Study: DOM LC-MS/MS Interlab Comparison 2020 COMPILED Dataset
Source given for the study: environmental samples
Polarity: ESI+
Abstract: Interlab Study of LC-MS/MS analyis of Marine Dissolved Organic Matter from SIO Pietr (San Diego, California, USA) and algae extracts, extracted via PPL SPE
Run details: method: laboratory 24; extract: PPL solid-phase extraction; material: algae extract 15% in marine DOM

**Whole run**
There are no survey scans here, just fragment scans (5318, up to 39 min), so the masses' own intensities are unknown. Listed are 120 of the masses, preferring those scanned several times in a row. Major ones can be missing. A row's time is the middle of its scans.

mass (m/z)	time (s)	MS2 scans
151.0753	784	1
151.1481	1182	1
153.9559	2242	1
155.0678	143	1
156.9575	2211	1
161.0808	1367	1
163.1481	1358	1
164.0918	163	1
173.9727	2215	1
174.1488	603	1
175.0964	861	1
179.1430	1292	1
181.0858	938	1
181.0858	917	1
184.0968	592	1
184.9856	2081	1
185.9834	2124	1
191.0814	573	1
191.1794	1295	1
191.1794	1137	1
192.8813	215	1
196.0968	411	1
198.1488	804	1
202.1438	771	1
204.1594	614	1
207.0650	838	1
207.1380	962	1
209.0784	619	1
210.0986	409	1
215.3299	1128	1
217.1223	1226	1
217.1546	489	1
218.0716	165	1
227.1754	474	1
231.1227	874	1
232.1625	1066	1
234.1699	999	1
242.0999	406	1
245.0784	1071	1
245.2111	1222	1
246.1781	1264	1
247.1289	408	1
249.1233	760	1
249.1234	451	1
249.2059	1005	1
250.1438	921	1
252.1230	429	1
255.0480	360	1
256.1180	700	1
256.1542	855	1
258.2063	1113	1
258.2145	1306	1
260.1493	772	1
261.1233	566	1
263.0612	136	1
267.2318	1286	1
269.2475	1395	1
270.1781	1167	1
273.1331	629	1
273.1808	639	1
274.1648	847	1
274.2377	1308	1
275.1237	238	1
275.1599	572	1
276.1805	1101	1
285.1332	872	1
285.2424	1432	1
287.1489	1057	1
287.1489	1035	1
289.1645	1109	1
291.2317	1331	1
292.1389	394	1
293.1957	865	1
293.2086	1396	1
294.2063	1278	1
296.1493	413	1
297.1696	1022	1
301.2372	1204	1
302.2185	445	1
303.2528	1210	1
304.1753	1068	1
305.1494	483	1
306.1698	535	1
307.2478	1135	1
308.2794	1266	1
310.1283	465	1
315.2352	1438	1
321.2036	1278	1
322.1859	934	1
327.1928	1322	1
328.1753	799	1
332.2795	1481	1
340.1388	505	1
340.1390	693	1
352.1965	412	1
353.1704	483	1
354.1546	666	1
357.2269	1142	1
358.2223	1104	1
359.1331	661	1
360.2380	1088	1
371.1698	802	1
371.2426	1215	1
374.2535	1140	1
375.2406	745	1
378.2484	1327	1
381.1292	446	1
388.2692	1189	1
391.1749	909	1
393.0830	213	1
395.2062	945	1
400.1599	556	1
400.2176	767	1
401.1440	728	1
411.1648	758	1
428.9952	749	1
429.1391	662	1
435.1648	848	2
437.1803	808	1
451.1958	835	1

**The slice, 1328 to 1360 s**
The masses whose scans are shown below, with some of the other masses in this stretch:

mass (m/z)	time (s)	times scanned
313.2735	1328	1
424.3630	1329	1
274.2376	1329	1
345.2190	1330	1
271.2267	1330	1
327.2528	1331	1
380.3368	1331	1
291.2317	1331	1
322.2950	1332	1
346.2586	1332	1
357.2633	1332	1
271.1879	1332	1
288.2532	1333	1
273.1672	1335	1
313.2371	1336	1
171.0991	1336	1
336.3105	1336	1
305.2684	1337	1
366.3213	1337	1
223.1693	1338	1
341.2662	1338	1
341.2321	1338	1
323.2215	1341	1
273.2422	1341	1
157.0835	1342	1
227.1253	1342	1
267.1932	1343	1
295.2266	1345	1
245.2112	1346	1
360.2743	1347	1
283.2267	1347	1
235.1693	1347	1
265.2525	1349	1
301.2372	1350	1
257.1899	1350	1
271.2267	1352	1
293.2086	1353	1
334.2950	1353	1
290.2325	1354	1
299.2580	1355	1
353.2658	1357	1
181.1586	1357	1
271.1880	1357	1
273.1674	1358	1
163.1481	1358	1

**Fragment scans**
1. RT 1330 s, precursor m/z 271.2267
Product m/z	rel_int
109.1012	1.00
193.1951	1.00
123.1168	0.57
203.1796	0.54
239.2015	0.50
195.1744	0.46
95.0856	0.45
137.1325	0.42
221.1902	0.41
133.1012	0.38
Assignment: Ion formula C16H31O3+; adduct and structure open.
Assigned peaks: 95.0856: C7H11+ (loss of C9H20O3); 109.1012: C8H13+ (loss of C8H18O3); 123.1168: C9H15+ (loss of C7H16O3); 133.1012: C10H13+; 137.1325: C10H17+ (loss of C6H14O3); 193.1951: C14H25+ (loss of C2H6O3); 195.1744: C13H23O+ (loss of C3H8O2); 203.1796: C15H23+; 221.1902: C15H25O+; 239.2015: C15H27O2+ (loss of CH4O)

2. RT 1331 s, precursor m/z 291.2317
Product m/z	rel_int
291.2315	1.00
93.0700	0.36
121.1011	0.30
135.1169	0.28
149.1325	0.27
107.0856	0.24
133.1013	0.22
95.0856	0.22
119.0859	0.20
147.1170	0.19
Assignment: Ion formula C19H31O2+; adduct and structure open.
Assigned peaks: 93.0700: C7H9+ (loss of C12H22O2); 95.0856: C7H11+ (loss of C12H20O2); 107.0856: C8H11+ (loss of C11H20O2); 119.0859: C9H11+ (loss of C10H20O2); 121.1011: C9H13+ (loss of C10H18O2); 133.1013: C10H13+ (loss of C9H18O2); 135.1169: C10H15+ (loss of C9H16O2); 147.1170: C11H15+ (loss of C8H16O2); 149.1325: C11H17+ (loss of C8H14O2); 291.2315: precursor

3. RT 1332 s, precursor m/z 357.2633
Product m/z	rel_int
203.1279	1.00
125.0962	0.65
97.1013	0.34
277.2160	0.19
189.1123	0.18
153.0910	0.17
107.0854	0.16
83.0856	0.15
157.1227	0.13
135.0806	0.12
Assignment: Ion C20H37O5+, likely [M+H]+ of C20H36O5; structure open.
Assigned peaks: 83.0856: C6H11+; 97.1013: C7H13+; 107.0854: C8H11+; 125.0962: C8H13O+; 135.0806: C9H11O+; 153.0910: C9H13O2+; 157.1227: C9H17O2+; 189.1123: C9H17O4+ (loss of C11H20O); 203.1279: C10H19O4+ (loss of C10H18O); 277.2160: C18H29O2+
Possible structures for C20H36O5 [M+H]+ (probability): 0.16 10-decanoyloxy-10-oxodecanoic acid, CCCCCCCCCC(=O)OC(=O)CCCCCCCCC(=O)O; 0.84 none of these

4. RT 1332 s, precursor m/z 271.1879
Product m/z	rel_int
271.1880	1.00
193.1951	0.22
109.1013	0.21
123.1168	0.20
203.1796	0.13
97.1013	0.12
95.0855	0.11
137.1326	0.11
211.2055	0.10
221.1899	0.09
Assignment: No annotation.

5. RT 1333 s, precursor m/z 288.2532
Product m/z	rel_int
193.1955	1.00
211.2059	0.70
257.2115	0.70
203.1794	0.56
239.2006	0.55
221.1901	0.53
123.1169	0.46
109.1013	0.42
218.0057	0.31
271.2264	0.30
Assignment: Ion formula C16H34NO3+; adduct and structure open.
Assigned peaks: 109.1013: C8H13+; 123.1169: C9H15+; 193.1955: C14H25+; 203.1794: C15H23+; 211.2059: C14H27O+ (loss of C2H7NO2); 221.1901: C15H25O+; 239.2006: C15H27O2+; 257.2115: C15H29O3+ (loss of CH5N); 271.2264: C16H31O3+ (loss of NH3)

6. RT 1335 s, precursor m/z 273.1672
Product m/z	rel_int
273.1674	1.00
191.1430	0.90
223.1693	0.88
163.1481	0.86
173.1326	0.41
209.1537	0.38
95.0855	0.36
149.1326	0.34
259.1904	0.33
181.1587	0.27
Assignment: Fragments with one fitting formula: 173.1326 C13H17+, 163.1481 C12H19+, 149.1326 C11H17+, 95.0855 C7H11+.

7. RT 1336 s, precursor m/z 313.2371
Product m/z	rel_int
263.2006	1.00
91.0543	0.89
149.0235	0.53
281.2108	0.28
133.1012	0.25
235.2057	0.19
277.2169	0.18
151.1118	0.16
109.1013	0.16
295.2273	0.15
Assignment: Tentatively the lipid FA 17:2;O2 methyl ester (C18H32O4, [M+H]+).
Assigned peaks: 91.0543: C7H7+; 109.1013: C8H13+; 133.1012: C10H13+; 151.1118: C10H15O+ (loss of C8H18O3); 235.2057: C16H27O+ (loss of C2H6O3); 263.2006: C17H27O2+; 277.2169: C18H29O2+ (loss of 2 H2O); 281.2108: C17H29O3+ (loss of CH4O); 295.2273: C18H31O3+ (loss of H2O)

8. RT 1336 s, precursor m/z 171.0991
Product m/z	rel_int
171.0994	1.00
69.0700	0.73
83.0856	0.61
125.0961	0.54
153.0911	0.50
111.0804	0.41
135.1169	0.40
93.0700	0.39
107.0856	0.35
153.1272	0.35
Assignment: Unassigned.

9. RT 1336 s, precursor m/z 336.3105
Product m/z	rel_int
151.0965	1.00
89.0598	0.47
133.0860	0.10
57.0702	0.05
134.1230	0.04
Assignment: [M+NH4]+ of C18H38O4; a weak lead is Triethylene Glycol Monododecyl Ether, CCCCCCCCCCCCOCCOCCOCCO or something close to it.
Assigned peaks: 57.0702: C4H9+; 151.0965: C6H15O4+ (loss of C12H27N)

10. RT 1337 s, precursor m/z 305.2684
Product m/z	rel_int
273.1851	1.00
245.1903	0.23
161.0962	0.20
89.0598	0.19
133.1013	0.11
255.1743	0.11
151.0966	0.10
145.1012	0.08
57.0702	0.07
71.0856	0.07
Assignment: Ion formula C17H37O4+; adduct and structure open. Much of the strong signal is not assigned to this ion.

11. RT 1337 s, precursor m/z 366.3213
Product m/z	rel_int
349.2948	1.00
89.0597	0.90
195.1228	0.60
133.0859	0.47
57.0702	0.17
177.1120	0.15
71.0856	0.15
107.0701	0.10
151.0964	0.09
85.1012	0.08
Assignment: Ion C19H44NO5+, likely [M+NH4]+ of C19H40O5; structure open. Class: Organooxygen compounds.
Assigned peaks: 57.0702: C4H9+; 71.0856: C5H11+; 85.1012: C6H13+; 107.0701: C4H11O3+; 151.0964: C6H15O4+; 195.1228: C8H19O5+ (loss of C11H25N); 349.2948: C19H41O5+ (loss of NH3)
Possible structures for C19H40O5 [M+NH4]+ (probability): 0.50 2-[2-[2-(2-undecoxyethoxy)ethoxy]ethoxy]ethanol, CCCCCCCCCCCOCCOCCOCCOCCO; 0.04 2-[2-[2-[2-(9-methyldecoxy)ethoxy]ethoxy]ethoxy]ethanol, CC(C)CCCCCCCCOCCOCCOCCOCCO; 0.46 none of these

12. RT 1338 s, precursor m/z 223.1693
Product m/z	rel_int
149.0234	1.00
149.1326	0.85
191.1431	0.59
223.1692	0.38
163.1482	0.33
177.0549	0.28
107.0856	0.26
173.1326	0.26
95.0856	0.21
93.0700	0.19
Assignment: Ion formula C14H23O2+; adduct and structure open.
Assigned peaks: 93.0700: C7H9+ (loss of C7H14O2); 95.0856: C7H11+ (loss of C7H12O2); 107.0856: C8H11+ (loss of C6H12O2); 149.1326: C11H17+ (loss of C3H6O2); 163.1482: C12H19+ (loss of C2H4O2); 173.1326: C13H17+; 191.1431: C13H19O+ (loss of CH4O); 223.1692: precursor

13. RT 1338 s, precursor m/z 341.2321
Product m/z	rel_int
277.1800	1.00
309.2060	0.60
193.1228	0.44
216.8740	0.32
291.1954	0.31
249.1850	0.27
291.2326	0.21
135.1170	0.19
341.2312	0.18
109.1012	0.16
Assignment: Ion C19H33O5+, likely [M+H]+ of C19H32O5; structure open.
Assigned peaks: 109.1012: C8H13+; 135.1170: C10H15+; 193.1228: C12H17O2+ (loss of C7H16O3); 249.1850: C16H25O2+ (loss of C3H8O3); 277.1800: C17H25O3+; 291.1954: C18H27O3+; 309.2060: C18H29O4+ (loss of CH4O); 341.2312: precursor

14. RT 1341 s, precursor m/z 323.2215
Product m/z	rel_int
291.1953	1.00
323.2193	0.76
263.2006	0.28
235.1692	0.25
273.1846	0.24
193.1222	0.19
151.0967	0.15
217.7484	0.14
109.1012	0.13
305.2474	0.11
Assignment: Mass differences fit CH4O to 291.1953, C2H4O2 to 263.2006. Tentative formulas, best first: C19H31O4+, score 0.74. Under C19H31O4+: assigned ions: 291.1953 C18H27O3+, 273.1846 C18H25O2+, 263.2006 C17H27O2+, 235.1692 C15H23O2+, 193.1222 C12H17O2+, 151.0967 C6H15O4+, 109.1012 C8H13+.

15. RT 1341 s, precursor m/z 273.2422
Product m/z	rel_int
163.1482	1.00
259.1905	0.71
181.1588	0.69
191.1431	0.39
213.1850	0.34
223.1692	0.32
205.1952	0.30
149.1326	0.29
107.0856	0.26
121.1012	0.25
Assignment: Ion C16H33O3+, likely [M+H]+ of C16H32O3; structure open.

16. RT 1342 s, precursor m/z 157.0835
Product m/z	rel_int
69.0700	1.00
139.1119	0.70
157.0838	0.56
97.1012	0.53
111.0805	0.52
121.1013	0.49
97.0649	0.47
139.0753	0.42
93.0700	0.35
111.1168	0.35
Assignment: Ion C6H14NaO3+, likely [M+Na]+ of C6H14O3; structure open.

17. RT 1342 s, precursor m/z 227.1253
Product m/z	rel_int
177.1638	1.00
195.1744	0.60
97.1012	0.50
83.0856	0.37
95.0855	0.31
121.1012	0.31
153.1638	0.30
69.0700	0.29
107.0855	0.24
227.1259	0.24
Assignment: Ion C10H20NaO4+, likely [M+Na]+ of C10H20O4; structure open.
Assigned peaks: 69.0700: C5H9+ (loss of C5H11NaO4); 83.0856: C6H11+ (loss of C4H9NaO4); 95.0855: C7H11+; 97.1012: C7H13+ (loss of C3H7NaO4); 107.0855: C8H11+; 121.1012: C9H13+; 227.1259: precursor

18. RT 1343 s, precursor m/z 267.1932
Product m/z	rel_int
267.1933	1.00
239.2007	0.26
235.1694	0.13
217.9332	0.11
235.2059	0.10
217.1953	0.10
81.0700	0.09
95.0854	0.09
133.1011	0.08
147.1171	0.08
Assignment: Ion C14H28NaO3+, likely [M+Na]+ of C14H28O3; structure open. Another ion of the same compound would help confirm this.
Assigned peaks: 81.0700: C6H9+; 95.0854: C7H11+; 133.1011: C10H13+; 147.1171: C11H15+; 267.1933: precursor

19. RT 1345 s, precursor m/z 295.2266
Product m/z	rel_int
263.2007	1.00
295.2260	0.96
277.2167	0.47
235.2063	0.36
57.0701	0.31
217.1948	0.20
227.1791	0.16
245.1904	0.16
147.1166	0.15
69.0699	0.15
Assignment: Best ion formula, uncertain: C18H31O3+.
Assigned peaks: 57.0701: C4H9+; 69.0699: C5H9+; 147.1166: C11H15+ (loss of C7H16O3); 217.1948: C16H25+ (loss of C2H6O3); 227.1791: C17H23+; 235.2063: C16H27O+ (loss of C2H4O2); 245.1904: C17H25O+; 263.2007: C17H27O2+ (loss of CH4O); 277.2167: C18H29O2+ (loss of H2O); 295.2260: precursor

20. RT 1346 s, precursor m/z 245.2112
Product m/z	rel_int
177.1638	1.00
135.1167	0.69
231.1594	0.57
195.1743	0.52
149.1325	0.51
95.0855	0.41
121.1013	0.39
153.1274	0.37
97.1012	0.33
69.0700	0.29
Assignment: Ion C14H29O3+, likely [M+H]+ of C14H28O3; structure open.
Assigned peaks: 69.0700: C5H9+ (loss of C9H20O3); 95.0855: C7H11+; 97.1012: C7H13+ (loss of C7H16O3); 121.1013: C9H13+; 149.1325: C11H17+; 177.1638: C13H21+; 195.1743: C13H23O+

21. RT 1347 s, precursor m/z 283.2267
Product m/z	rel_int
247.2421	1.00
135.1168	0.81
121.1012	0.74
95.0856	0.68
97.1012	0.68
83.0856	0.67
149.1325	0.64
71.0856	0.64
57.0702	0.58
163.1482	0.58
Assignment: Ion formula C17H31O3+; adduct and structure open.
Assigned peaks: 57.0702: C4H9+; 71.0856: C5H11+; 83.0856: C6H11+; 95.0856: C7H11+ (loss of C10H20O3); 97.1012: C7H13+ (loss of C10H18O3); 121.1012: C9H13+ (loss of C8H18O3); 135.1168: C10H15+ (loss of C7H16O3); 149.1325: C11H17+ (loss of C6H14O3); 163.1482: C12H19+ (loss of C5H12O3)

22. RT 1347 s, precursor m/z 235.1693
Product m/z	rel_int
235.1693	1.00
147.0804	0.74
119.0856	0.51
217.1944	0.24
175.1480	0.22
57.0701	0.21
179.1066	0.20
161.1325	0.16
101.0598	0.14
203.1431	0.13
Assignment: Ion C15H23O2+, likely [M+H]+ of C15H22O2; structure open.
Assigned peaks: 57.0701: C4H9+ (loss of C11H14O2); 101.0598: C5H9O2+ (loss of C10H14); 119.0856: C9H11+ (loss of C6H12O2); 147.0804: C10H11O+ (loss of C5H12O); 161.1325: C12H17+ (loss of C3H6O2); 175.1480: C13H19+ (loss of C2H4O2); 179.1066: C11H15O2+ (loss of C4H8); 203.1431: C14H19O+ (loss of CH4O); 235.1693: precursor

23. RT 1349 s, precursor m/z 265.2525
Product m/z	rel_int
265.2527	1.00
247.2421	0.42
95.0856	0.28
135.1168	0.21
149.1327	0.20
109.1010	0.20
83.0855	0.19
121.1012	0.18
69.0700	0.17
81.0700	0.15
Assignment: Ion formula C18H33O+; adduct and structure open.
Assigned peaks: 69.0700: C5H9+ (loss of C13H24O); 81.0700: C6H9+ (loss of C12H24O); 83.0855: C6H11+ (loss of C12H22O); 95.0856: C7H11+ (loss of C11H22O); 109.1010: C8H13+ (loss of C10H20O); 121.1012: C9H13+ (loss of C9H20O); 135.1168: C10H15+ (loss of C8H18O); 149.1327: C11H17+ (loss of C7H16O); 247.2421: C18H31+ (loss of H2O); 265.2527: precursor

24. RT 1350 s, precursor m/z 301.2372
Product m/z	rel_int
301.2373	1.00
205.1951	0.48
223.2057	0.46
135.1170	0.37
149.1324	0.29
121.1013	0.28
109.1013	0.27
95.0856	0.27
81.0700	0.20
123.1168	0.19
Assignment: Ion C17H33O4+, likely [M+H]+ of C17H32O4; structure open.
Assigned peaks: 81.0700: C6H9+; 95.0856: C7H11+; 109.1013: C8H13+ (loss of C9H20O4); 121.1013: C9H13+; 123.1168: C9H15+ (loss of C8H18O4); 135.1170: C10H15+; 149.1324: C11H17+; 205.1951: C15H25+; 223.2057: C15H27O+ (loss of C2H6O3); 301.2373: precursor

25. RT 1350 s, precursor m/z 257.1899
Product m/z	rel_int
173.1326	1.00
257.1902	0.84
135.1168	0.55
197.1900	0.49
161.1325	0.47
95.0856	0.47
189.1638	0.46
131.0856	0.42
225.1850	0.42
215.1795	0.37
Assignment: Ion formula C18H25O+; adduct and structure open.
Assigned peaks: 95.0856: C7H11+ (loss of C11H14O); 131.0856: C10H11+ (loss of C8H14O); 135.1168: C10H15+ (loss of C8H10O); 161.1325: C12H17+ (loss of C6H8O); 173.1326: C13H17+ (loss of C5H8O); 189.1638: C14H21+ (loss of C4H4O); 215.1795: C16H23+ (loss of C2H2O); 257.1902: precursor

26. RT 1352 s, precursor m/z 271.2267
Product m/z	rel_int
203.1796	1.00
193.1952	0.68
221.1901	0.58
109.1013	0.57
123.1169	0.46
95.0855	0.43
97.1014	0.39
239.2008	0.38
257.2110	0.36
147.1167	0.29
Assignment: Ion C16H31O3+, likely [M+H]+ of C16H30O3; structure open.
Assigned peaks: 95.0855: C7H11+ (loss of C9H20O3); 97.1014: C7H13+ (loss of C9H18O3); 109.1013: C8H13+ (loss of C8H18O3); 123.1169: C9H15+ (loss of C7H16O3); 147.1167: C11H15+; 193.1952: C14H25+ (loss of C2H6O3); 203.1796: C15H23+; 221.1901: C15H25O+; 239.2008: C15H27O2+ (loss of CH4O); 257.2110: C15H29O3+ (loss of CH2)

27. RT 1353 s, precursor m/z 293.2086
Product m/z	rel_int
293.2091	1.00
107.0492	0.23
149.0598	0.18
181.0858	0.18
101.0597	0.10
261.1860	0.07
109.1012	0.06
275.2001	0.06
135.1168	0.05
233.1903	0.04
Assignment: Ion C16H30NaO3+, likely [M+Na]+ of C16H30O3; structure open. Another ion of the same compound would help confirm this.
Assigned peaks: 101.0597: C5H9O2+ (loss of C11H21NaO); 107.0492: C7H7O+; 109.1012: C8H13+ (loss of C8H17NaO3); 135.1168: C10H15+; 233.1903: C16H25O+; 293.2091: precursor

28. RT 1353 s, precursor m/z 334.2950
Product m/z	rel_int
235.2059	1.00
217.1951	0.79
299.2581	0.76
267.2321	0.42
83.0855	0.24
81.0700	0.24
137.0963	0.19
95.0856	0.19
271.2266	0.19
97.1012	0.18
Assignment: [M+NH4]+ of C18H36O4; a weak lead is methyl 10-hydroxy-9-methoxyhexadecanoate, CCCCCCC(O)C(CCCCCCCC(=O)OC)OC or something close to it.
Assigned peaks: 81.0700: C6H9+; 83.0855: C6H11+; 95.0856: C7H11+; 97.1012: C7H13+; 137.0963: C9H13O+; 217.1951: C16H25+; 235.2059: C16H27O+; 267.2321: C17H31O2+; 271.2266: C16H31O3+; 299.2581: C18H35O3+ (loss of H2O + NH3)
Possible structures for C18H36O4 [M+NH4]+ (probability): 0.27 methyl 10-hydroxy-9-methoxyhexadecanoate, CCCCCCC(O)C(CCCCCCCC(=O)OC)OC; 0.73 none of these

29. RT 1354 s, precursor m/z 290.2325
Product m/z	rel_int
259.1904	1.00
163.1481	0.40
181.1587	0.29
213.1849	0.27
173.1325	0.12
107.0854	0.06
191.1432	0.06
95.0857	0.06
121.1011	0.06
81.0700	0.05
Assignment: Ion formula C15H32NO4+; adduct and structure open.
Assigned peaks: 81.0700: C6H9+; 95.0857: C7H11+; 107.0854: C8H11+; 121.1011: C9H13+; 163.1481: C12H19+; 173.1325: C13H17+; 181.1587: C12H21O+; 191.1432: C13H19O+; 213.1849: C13H25O2+ (loss of C2H7NO2); 259.1904: C14H27O4+ (loss of CH5N)

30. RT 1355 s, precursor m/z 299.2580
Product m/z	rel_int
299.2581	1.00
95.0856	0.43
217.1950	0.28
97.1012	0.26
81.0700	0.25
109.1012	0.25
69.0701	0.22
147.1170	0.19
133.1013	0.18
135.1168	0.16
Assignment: Comes out with scan 28, and the two masses fit one molecule, C18H36O4, as [M+NH4]+ there and [M+H-H2O]+ here. The ion is then C18H35O3+.
Assigned peaks: 69.0701: C5H9+; 81.0700: C6H9+; 95.0856: C7H11+; 97.1012: C7H13+; 109.1012: C8H13+ (loss of C10H22O3); 133.1013: C10H13+; 135.1168: C10H15+; 147.1170: C11H15+; 217.1950: C16H25+; 299.2581: precursor

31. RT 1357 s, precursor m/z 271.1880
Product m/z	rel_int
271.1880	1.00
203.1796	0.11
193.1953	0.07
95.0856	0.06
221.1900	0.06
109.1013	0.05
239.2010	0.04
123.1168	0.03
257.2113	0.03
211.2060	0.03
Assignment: Unknown.

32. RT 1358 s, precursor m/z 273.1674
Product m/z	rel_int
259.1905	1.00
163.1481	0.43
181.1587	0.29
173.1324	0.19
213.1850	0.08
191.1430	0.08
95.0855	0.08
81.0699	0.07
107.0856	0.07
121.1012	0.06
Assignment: Fragments with one fitting formula: 173.1324 C13H17+, 163.1481 C12H19+, 121.1012 C9H13+, 107.0856 C8H11+, 95.0855 C7H11+, 81.0699 C6H9+.

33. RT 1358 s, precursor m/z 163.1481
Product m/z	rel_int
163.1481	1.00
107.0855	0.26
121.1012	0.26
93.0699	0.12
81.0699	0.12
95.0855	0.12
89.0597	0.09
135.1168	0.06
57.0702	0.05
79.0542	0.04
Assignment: Ion formula C12H19+; adduct and structure open.
Assigned peaks: 57.0702: C4H9+ (loss of C8H10); 79.0542: C6H7+ (loss of C6H12); 81.0699: C6H9+ (loss of C6H10); 93.0699: C7H9+ (loss of C5H10); 95.0855: C7H11+ (loss of C5H8); 107.0855: C8H11+ (loss of C4H8); 121.1012: C9H13+ (loss of C3H6); 135.1168: C10H15+ (loss of C2H4); 163.1481: precursor

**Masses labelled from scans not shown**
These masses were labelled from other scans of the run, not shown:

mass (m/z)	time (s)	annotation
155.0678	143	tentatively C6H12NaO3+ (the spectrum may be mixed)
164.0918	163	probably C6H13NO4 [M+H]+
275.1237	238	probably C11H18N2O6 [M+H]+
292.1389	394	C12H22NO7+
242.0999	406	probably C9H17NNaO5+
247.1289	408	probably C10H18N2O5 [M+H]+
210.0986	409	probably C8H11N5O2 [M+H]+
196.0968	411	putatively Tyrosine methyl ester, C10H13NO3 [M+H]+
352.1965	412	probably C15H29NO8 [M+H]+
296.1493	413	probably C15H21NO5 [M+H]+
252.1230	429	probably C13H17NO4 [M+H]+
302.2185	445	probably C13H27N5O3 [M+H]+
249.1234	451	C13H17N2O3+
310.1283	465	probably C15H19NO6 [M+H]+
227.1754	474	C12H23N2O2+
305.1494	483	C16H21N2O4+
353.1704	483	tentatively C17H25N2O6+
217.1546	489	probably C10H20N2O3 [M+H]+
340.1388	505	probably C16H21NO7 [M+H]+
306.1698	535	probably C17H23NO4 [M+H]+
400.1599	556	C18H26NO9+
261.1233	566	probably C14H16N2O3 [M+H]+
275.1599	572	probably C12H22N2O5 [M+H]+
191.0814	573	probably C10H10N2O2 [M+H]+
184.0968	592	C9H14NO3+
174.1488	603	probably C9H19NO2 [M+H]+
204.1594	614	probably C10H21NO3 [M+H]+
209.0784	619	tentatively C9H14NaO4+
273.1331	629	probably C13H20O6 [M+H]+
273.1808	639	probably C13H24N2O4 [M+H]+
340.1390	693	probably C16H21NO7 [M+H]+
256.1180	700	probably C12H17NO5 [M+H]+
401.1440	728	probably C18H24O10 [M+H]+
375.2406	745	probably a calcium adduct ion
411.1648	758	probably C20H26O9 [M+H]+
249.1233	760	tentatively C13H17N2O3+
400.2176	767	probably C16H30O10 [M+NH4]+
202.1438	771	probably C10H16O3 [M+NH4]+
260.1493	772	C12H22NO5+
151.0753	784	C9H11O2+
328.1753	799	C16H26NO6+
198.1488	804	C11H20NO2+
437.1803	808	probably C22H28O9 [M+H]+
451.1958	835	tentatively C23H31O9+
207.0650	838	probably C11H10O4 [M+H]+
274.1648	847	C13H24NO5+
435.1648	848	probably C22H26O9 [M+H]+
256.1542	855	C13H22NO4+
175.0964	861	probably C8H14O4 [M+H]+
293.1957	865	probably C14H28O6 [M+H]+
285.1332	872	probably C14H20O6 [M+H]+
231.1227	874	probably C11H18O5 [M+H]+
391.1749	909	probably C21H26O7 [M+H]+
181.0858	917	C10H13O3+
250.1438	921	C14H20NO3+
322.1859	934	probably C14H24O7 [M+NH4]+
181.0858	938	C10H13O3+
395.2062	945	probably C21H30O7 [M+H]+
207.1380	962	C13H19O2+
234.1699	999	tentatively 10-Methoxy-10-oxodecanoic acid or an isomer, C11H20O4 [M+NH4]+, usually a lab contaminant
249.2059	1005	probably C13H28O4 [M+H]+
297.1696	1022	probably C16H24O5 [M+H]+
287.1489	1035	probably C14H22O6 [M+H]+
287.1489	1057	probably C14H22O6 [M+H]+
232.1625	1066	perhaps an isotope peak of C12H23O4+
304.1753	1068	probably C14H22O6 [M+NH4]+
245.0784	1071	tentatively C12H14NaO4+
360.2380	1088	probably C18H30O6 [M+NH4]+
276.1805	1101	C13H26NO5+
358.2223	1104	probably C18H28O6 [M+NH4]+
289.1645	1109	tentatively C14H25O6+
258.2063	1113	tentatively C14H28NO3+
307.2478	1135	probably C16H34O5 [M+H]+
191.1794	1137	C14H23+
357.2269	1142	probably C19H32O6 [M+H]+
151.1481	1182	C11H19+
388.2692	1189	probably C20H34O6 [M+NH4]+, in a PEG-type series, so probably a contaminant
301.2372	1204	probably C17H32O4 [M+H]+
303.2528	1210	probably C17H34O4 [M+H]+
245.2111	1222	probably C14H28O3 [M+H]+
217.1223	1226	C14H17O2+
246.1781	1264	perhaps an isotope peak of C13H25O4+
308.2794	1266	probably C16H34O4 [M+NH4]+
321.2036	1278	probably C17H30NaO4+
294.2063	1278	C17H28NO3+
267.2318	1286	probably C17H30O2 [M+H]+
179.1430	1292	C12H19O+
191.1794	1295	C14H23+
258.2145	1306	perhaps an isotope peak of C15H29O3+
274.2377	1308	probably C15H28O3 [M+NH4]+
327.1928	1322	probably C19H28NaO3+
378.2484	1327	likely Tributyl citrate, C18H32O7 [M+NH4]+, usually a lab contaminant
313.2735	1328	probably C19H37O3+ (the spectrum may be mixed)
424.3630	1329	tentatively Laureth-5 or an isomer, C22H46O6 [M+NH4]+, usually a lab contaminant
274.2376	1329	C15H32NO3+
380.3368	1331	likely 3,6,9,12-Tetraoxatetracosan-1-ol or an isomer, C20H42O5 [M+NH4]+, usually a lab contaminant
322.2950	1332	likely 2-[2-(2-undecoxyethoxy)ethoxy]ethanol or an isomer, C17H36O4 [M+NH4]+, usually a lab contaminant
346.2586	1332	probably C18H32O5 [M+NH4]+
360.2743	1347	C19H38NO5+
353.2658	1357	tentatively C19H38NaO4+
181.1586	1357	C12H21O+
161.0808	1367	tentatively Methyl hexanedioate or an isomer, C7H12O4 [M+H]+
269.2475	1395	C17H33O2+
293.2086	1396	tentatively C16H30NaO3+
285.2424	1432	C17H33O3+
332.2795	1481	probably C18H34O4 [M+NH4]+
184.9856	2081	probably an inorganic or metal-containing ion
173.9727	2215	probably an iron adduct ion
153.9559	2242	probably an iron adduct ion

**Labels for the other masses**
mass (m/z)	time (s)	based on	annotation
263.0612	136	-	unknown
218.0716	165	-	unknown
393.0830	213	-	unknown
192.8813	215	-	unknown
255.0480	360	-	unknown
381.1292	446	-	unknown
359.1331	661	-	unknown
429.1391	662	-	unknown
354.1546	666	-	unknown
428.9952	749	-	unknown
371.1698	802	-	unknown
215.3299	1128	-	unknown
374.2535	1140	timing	probably [M+NH4]+ of the molecule that gives 357.2269 (C19H32O6)
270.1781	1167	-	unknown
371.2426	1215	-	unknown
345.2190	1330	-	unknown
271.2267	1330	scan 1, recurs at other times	C16H31O3+ (perhaps background, or a peak's tail)
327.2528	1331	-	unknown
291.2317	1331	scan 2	C19H31O2+
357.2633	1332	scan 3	probably C20H36O5 [M+H]+
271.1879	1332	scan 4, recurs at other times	unknown (perhaps background, or a peak's tail)
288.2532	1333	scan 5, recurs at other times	C16H34NO3+ (perhaps background, or a peak's tail)
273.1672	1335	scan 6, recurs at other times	unknown (perhaps background, or a peak's tail)
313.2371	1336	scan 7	tentatively FA 17:2;O2 methyl ester, C18H32O4 [M+H]+
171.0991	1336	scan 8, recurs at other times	unknown (perhaps background, or a peak's tail)
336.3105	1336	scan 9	tentatively Triethylene Glycol Monododecyl Ether or an isomer, C18H38O4 [M+NH4]+, usually a lab contaminant
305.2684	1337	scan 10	probably C17H37O4+ (the spectrum may be mixed)
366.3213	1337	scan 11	probably C19H40O5 [M+NH4]+
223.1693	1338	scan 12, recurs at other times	C14H23O2+ (perhaps background, or a peak's tail)
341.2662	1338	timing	probably [M+Na]+ of the molecule that gives 336.3105 (tentatively Triethylene Glycol Monododecyl Ether or an isomer), usually a lab contaminant
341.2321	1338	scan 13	probably C19H32O5 [M+H]+
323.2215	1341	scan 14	unknown
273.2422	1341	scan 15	probably C16H32O3 [M+H]+
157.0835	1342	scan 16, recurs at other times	probably C6H14O3 [M+Na]+ (perhaps background, or a peak's tail)
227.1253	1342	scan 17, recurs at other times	probably C10H20O4 [M+Na]+ (perhaps background, or a peak's tail)
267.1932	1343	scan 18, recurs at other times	probably C14H28O3 [M+Na]+ (perhaps background, or a peak's tail)
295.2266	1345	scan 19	tentatively C18H31O3+
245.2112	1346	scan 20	probably C14H28O3 [M+H]+
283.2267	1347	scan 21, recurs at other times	C17H31O3+ (perhaps background, or a peak's tail)
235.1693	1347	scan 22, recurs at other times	probably C15H22O2 [M+H]+ (perhaps background, or a peak's tail)
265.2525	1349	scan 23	C18H33O+
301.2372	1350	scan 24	probably C17H32O4 [M+H]+
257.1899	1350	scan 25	C18H25O+
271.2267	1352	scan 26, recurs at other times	probably C16H30O3 [M+H]+ (perhaps background, or a peak's tail)
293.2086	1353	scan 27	probably C16H30O3 [M+Na]+
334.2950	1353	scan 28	tentatively methyl 10-hydroxy-9-methoxyhexadecanoate or an isomer, C18H36O4 [M+NH4]+
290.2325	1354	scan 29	C15H32NO4+
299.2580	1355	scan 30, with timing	probably [M+H-H2O]+ of the molecule that gives 334.2950 (tentatively methyl 10-hydroxy-9-methoxyhexadecanoate or an isomer)
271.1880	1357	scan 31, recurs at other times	unknown (perhaps background, or a peak's tail)
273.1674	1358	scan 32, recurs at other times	unknown (perhaps background, or a peak's tail)
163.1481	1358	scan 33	C12H19+
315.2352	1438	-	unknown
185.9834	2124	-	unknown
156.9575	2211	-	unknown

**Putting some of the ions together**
- At 1142 s, 2 masses probably come from one molecule, C19H32O6: 357.2269 [M+H]+ and 374.2535 [M+NH4]+.
- At 1336 s, 2 masses probably come from one molecule, tentatively Triethylene Glycol Monododecyl Ether or an isomer (C18H38O4), usually a lab contaminant: 336.3105 [M+NH4]+ and 341.2662 [M+Na]+.
- At 1353 s, 2 masses probably come from one molecule, tentatively methyl 10-hydroxy-9-methoxyhexadecanoate or an isomer (C18H36O4): 334.2950 [M+NH4]+ and 299.2580 [M+H-H2O]+.